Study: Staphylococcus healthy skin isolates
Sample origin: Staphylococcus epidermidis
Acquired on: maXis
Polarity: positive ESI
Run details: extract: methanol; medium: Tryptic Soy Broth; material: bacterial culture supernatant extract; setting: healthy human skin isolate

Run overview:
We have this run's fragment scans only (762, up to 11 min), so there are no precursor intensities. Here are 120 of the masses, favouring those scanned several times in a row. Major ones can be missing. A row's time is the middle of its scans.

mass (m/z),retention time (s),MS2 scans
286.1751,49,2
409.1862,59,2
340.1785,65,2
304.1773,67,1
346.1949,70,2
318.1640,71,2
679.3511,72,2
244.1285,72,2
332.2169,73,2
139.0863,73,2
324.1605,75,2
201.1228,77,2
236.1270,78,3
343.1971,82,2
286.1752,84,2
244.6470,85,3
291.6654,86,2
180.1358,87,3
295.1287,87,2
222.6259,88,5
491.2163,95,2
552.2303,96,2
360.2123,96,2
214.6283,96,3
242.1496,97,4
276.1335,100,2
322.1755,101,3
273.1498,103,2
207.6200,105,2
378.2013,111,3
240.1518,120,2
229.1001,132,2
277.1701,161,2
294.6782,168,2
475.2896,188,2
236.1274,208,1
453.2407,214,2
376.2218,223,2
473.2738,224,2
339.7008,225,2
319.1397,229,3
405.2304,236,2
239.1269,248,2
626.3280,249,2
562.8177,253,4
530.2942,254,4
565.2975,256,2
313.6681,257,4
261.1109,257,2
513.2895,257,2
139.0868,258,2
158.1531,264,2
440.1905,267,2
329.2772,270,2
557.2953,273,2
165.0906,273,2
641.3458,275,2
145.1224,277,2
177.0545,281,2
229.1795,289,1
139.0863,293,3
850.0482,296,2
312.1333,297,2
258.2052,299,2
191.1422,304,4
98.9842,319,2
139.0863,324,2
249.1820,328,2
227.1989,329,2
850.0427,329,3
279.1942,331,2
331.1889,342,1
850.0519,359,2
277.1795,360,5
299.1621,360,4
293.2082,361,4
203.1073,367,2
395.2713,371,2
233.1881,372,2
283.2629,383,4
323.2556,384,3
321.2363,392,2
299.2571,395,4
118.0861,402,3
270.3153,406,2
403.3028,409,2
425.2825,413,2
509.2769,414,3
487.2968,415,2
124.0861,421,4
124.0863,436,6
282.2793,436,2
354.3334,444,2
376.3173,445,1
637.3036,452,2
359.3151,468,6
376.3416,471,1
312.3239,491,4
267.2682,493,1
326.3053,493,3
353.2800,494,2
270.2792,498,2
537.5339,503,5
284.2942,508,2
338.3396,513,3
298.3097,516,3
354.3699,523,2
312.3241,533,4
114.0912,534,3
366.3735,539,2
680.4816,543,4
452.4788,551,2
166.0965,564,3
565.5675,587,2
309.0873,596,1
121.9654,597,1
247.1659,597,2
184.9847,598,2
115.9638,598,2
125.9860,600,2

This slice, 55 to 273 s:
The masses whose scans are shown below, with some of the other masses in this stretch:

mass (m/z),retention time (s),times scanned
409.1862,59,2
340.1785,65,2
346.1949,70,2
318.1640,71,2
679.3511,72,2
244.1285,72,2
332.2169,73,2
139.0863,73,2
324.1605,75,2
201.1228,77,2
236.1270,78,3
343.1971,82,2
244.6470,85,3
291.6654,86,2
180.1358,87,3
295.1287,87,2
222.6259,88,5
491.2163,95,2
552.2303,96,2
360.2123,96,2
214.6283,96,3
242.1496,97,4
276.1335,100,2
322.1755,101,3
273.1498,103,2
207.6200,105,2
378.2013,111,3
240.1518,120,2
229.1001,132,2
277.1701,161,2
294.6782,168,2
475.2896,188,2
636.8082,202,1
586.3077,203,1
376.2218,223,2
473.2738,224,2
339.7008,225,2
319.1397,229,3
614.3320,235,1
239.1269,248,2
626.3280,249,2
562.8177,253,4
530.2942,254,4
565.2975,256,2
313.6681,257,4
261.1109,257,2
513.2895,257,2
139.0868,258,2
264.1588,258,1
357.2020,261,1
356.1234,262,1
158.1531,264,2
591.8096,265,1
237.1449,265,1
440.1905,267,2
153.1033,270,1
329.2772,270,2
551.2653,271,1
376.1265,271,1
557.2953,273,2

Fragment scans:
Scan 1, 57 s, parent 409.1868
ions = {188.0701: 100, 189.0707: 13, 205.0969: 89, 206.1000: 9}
Composition C22H25N4O4+; not identified further. Confidence 0.99.
Peaks: 188.0701 = C11H10NO2+; 205.0969 = C11H13N2O2+

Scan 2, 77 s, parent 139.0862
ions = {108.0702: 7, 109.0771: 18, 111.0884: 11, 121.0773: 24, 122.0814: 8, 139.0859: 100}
Likely formula C7H10N2O ([M+H]+, ion C7H11N2O+). Confidence 0.92.
Peaks: 109.0771 = C6H9N2+ loss of CH2O; 121.0773 = C7H9N2+ loss of H2O; 139.0859 = C7H11N2O+ precursor
Candidates for C7H10N2O [M+H]+, with the chance of each: 10% (2-amino-3-methyl-4-pyridinyl)methanol, Cc1c(CO)ccnc1N; 6% 2-(6-methylpyrazin-2-yl)ethanol, Cc1cncc(CCO)n1; 5% (5-amino-6-methyl-3-pyridinyl)methanol, Cc1ncc(CO)cc1N; 79% not listed

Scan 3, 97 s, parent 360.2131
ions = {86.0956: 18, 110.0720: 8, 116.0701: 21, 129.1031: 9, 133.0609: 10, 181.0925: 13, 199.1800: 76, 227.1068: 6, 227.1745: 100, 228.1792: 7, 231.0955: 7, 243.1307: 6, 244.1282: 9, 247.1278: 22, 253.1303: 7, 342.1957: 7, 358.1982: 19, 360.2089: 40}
Likely formula C16H29N3O6 ([M+H]+, ion C16H30N3O6+). Confidence 0.96.
Peaks: 86.0956 = C5H12N+; 110.0720 = C5H8N3+; 116.0701 = C5H10NO2+; 129.1031 = C6H13N2O+; 133.0609 = C4H9N2O3+; 199.1800 = C11H23N2O+; 227.1068 = C15H15O2+; 227.1745 = C12H23N2O2+; 231.0955 = C9H15N2O5+; 243.1307 = C11H19N2O4+; 244.1282 = C10H18N3O4+; 247.1278 = C10H19N2O5+; 360.2089 = C16H30N3O6+ precursor
Candidates for C16H29N3O6 [M+H]+, with the chance of each: 11% Leu-Leu-Asp, CC(C)CC(N)C(=O)NC(CC(C)C)C(=O)NC(CC(=O)O)C(=O)O; 10% Ile-Ile-Asp, CCC(C)C(N)C(=O)NC(C(=O)NC(CC(=O)O)C(=O)O)C(C)CC; 10% Leu-Ile-Asp, CCC(C)C(NC(=O)C(N)CC(C)C)C(=O)NC(CC(=O)O)C(=O)O; 10% Ile-Leu-Asp, CCC(C)C(N)C(=O)NC(CC(C)C)C(=O)NC(CC(=O)O)C(=O)O; 59% not listed

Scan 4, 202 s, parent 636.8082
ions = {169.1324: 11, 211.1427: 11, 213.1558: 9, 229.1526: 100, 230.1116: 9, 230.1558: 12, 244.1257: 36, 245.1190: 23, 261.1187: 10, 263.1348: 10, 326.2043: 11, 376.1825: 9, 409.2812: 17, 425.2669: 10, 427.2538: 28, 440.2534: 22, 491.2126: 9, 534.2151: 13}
Unassigned.

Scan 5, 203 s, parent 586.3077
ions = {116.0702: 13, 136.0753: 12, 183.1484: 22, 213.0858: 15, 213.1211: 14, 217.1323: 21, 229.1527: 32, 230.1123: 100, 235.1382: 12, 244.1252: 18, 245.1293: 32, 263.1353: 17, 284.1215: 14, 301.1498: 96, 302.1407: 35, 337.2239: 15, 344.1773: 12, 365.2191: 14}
Ion formula probably C26H44N5O10+. This spectrum alone may not be enough to confirm it. Confidence 0.56.
Peaks: 116.0702 = C5H10NO2+; 136.0753 = C8H10NO+; 183.1484 = C10H19N2O+; 213.0858 = C9H13N2O4+; 217.1323 = C13H17N2O+; 229.1527 = C11H21N2O3+; 230.1123 = C9H16N3O4+; 235.1382 = C8H19N4O4+; 244.1252 = C5H18N5O6+; 263.1353 = C9H19N4O5+

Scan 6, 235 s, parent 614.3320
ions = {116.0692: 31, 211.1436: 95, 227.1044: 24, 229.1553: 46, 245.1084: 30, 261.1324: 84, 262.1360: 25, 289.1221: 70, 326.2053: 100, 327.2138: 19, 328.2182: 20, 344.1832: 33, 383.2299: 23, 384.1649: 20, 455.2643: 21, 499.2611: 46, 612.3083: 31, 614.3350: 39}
Low-mass fragments fit 116.0692 C5H10NO2+.

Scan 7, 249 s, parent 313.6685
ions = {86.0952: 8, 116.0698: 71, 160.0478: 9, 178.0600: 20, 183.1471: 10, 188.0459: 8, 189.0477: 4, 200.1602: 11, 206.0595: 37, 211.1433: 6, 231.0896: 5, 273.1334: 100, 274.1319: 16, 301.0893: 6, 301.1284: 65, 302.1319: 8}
Low-mass fragments fit 86.0952 C5H12N+.

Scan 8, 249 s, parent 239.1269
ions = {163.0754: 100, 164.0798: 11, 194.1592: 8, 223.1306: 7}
Likely formula C13H18O4 ([M+H]+, ion C13H19O4+). This scan alone may not settle the call. Confidence 0.93.
Peaks: 163.0754 = C10H11O2+ loss of C3H8O2

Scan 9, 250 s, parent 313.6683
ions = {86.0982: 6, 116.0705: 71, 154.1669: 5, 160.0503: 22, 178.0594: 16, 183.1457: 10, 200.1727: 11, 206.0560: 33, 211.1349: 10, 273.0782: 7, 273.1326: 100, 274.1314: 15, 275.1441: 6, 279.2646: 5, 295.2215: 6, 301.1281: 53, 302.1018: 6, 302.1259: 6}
Low-mass fragments fit 86.0982 C5H12N+.

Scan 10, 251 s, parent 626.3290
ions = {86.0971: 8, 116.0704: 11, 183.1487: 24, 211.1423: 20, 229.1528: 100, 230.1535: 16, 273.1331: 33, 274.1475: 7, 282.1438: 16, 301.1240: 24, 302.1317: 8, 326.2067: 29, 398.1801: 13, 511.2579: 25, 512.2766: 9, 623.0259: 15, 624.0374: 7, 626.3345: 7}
Likely formula C31H43N7O7 ([M+H]+, ion C31H44N7O7+). This scan alone may not settle the call. Confidence 0.85.
Peaks: 86.0971 = C5H12N+; 116.0704 = C5H10NO2+; 183.1487 = C10H19N2O+; 229.1528 = C11H21N2O3+; 511.2579 = C27H35N4O6+; 626.3345 = C31H44N7O7+ precursor

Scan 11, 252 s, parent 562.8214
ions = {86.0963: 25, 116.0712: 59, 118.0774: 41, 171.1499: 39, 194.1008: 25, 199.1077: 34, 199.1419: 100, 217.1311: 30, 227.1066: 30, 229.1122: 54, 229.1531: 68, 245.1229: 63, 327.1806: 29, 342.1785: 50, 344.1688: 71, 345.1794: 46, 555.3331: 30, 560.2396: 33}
Low-mass fragments fit 116.0712 C5H10NO2+, 86.0963 C5H12N+. Often a marker: 86.0963 (leucine or isoleucine immonium); isomers are possible.

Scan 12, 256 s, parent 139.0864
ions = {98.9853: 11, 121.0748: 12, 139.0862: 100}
Likely formula C7H10N2O ([M+H]+, ion C7H11N2O+). This scan alone may not settle the call. Confidence 0.84.
Peaks: 121.0748 = C7H9N2+ loss of H2O; 139.0862 = C7H11N2O+ precursor
Candidates for C7H10N2O [M+H]+, with the chance of each: 11% 3-(1-methylimidazol-2-yl)prop-2-en-1-ol, Cn1ccnc1C=CCO; 5% (5-cyclopropyl-1H-imidazol-2-yl)methanol, OCc1ncc(C2CC2)[nH]1; 4% 2-(5-methylpyrimidin-2-yl)ethanol, Cc1cnc(CCO)nc1; 3% (5,6-dimethylpyrazin-2-yl)methanol, Cc1ncc(CO)nc1C; 77% not listed

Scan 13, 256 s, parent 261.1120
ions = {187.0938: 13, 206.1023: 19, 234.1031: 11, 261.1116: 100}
Ion formula probably C15H17O4+. This scan alone may not settle the call.

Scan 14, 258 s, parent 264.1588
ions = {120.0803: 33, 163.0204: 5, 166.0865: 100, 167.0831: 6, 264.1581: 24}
[M+H]+ of C15H21NO3; best candidate, uncertain: Phe-C6:0, CCCCCC(=O)NC(Cc1ccccc1)C(=O)O. Confidence 0.63.
Peaks: 120.0803 = C8H10N+; 166.0865 = C9H12NO2+ loss of C6H10O; 264.1581 = C15H22NO3+ precursor
Candidates for C15H21NO3 [M+H]+, with the chance of each: 63% Phe-C6:0, CCCCCC(=O)NC(Cc1ccccc1)C(=O)O; 7% 2-(4-methylpentanoylamino)-3-phenylpropanoic acid, CC(C)CCC(=O)NC(Cc1ccccc1)C(=O)O; 30% not listed

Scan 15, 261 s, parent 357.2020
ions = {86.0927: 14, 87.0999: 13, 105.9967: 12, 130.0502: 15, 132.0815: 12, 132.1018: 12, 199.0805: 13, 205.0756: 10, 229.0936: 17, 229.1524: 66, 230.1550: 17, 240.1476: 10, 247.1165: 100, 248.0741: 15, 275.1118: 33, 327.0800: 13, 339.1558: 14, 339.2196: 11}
Ranked ion formulas (unconfirmed): C17H29N2O6+, score 0.08.

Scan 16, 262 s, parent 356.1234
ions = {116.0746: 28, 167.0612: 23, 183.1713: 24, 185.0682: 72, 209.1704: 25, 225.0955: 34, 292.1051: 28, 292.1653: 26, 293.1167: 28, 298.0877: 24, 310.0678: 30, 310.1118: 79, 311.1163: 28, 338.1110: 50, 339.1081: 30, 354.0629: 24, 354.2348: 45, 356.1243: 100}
Ranked ion formulas (unconfirmed): C16H20F2N3O2S+, score 0.29. Neutral losses: H2O to 338.1110, CH2O2 + H2O to 292.1051.

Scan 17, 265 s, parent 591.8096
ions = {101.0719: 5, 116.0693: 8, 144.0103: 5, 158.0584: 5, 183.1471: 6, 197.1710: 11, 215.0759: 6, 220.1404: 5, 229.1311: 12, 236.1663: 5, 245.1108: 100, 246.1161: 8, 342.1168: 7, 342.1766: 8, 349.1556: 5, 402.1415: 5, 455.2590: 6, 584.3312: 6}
Low-mass fragments fit 116.0693 C5H10NO2+, 101.0719 C4H9N2O+.

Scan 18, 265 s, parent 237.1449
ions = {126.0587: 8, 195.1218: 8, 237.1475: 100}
Ion formula probably C12H22NaO3+. Another ion of the same compound would help confirm this.

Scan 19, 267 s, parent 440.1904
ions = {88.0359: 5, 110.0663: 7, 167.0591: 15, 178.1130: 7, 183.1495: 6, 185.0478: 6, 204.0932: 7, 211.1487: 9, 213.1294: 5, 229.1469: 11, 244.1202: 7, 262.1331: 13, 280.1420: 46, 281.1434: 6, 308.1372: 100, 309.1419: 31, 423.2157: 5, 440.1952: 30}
Likely formula C22H25N5O5 ([M+H]+, ion C22H26N5O5+). This scan alone may not settle the call. Confidence 0.73.
Peaks: 167.0591 = C11H7N2+; 183.1495 = C10H19N2O+; 211.1487 = C16H19+; 213.1294 = C15H17O+; 229.1469 = C13H17N4+; 262.1331 = C17H16N3+; 440.1952 = C22H26N5O5+ precursor
Candidates for C22H25N5O5 [M+H]+, with the chance of each: 13% CC(C)CC(NC(=O)c1cc2c(cn1)[nH]c1ccccc12)C(=O)NC(CC(N)=O)C(=O)O (in silico); 87% not listed

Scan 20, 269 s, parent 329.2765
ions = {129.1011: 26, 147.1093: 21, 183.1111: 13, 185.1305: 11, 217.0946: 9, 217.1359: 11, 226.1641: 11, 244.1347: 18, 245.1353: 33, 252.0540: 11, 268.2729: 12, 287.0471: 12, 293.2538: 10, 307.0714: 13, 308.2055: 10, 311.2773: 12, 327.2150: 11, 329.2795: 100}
Ion formula probably C18H37N2O3+. This scan alone may not settle the call. Much of the strong signal is not assigned to this ion.

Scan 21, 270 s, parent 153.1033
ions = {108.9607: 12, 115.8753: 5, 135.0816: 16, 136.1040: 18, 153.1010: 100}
Ion formula probably C8H13N2O+. This scan alone may not settle the call.

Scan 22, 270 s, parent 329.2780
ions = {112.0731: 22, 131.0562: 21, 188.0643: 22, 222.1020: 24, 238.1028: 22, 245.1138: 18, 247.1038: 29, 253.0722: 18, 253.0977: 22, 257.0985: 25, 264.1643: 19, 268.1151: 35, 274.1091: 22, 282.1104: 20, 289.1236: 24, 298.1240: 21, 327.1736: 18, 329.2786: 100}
Ion formula probably C18H37N2O3+. This scan alone may not settle the call. Much of the strong signal is not assigned to this ion.

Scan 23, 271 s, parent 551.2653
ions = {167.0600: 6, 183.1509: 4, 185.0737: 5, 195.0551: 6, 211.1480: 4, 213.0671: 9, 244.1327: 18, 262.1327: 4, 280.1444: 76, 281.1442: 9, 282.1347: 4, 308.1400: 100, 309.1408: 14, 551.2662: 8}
Likely formula C28H34N6O6 ([M+H]+, ion C28H35N6O6+). This scan alone may not settle the call. Confidence 0.83.
Peaks: 167.0600 = C11H7N2+; 183.1509 = C10H19N2O+; 195.0551 = C12H7N2O+; 211.1480 = C16H19+; 244.1327 = C15H18NO2+; 262.1327 = C17H16N3+; 280.1444 = C17H18N3O+; 281.1442 = C9H21N4O6+; 551.2662 = C28H35N6O6+ precursor

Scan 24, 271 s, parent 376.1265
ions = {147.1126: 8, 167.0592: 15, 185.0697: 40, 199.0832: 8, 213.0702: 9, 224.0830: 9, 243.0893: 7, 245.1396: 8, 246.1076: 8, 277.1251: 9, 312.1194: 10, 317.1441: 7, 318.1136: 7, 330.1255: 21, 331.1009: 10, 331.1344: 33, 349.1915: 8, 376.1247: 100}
Ranked ion formulas (unconfirmed): C14H23N3O7P+, score 0.11.

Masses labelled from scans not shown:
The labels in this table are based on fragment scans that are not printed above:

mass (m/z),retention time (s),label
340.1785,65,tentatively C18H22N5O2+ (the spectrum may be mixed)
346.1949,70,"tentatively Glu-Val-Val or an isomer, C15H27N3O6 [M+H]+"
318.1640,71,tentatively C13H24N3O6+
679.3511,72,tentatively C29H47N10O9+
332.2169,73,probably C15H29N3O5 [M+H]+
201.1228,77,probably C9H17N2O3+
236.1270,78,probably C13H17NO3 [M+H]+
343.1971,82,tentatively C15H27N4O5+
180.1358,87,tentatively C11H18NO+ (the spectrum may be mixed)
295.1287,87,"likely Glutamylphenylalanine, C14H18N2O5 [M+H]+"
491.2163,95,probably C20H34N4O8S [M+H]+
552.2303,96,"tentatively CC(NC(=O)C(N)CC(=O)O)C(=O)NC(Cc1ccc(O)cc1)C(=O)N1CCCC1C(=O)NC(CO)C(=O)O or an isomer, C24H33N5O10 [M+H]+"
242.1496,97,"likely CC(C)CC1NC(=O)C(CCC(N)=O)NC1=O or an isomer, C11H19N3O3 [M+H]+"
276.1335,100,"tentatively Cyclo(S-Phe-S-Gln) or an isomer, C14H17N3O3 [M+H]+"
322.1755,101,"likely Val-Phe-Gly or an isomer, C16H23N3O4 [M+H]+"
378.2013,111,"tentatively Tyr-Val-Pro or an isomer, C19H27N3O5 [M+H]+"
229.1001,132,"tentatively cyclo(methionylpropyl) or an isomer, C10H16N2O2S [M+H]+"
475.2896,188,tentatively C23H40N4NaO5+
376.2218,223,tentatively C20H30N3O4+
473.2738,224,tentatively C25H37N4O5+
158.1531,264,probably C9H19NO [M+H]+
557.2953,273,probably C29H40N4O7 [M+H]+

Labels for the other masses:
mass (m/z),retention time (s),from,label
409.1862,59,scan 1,C22H25N4O4+
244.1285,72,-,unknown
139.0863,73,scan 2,probably C7H10N2O [M+H]+
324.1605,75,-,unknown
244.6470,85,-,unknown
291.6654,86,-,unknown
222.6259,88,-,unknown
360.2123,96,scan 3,probably C16H29N3O6 [M+H]+
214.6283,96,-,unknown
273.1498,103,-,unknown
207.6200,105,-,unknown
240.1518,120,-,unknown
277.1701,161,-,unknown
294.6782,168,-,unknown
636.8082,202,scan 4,unknown
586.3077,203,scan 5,tentatively C26H44N5O10+
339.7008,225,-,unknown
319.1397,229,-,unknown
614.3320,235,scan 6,unknown
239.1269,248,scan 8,probably C13H18O4 [M+H]+
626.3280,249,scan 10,probably C31H43N7O7 [M+H]+
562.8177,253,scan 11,unknown
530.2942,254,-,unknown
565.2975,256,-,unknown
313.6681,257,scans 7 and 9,unknown
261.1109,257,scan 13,tentatively C15H17O4+
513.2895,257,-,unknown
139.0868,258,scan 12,probably C7H10N2O [M+H]+
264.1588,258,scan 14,"tentatively Phe-C6:0, C15H21NO3 [M+H]+"
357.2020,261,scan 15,unknown
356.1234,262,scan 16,unknown
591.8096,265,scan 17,unknown
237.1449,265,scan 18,tentatively C12H22NaO3+
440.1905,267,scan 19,probably C22H25N5O5 [M+H]+
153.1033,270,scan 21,tentatively C8H13N2O+
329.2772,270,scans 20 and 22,tentatively C18H37N2O3+ (the spectrum may be mixed)
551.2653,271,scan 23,probably C28H34N6O6 [M+H]+
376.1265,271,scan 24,unknown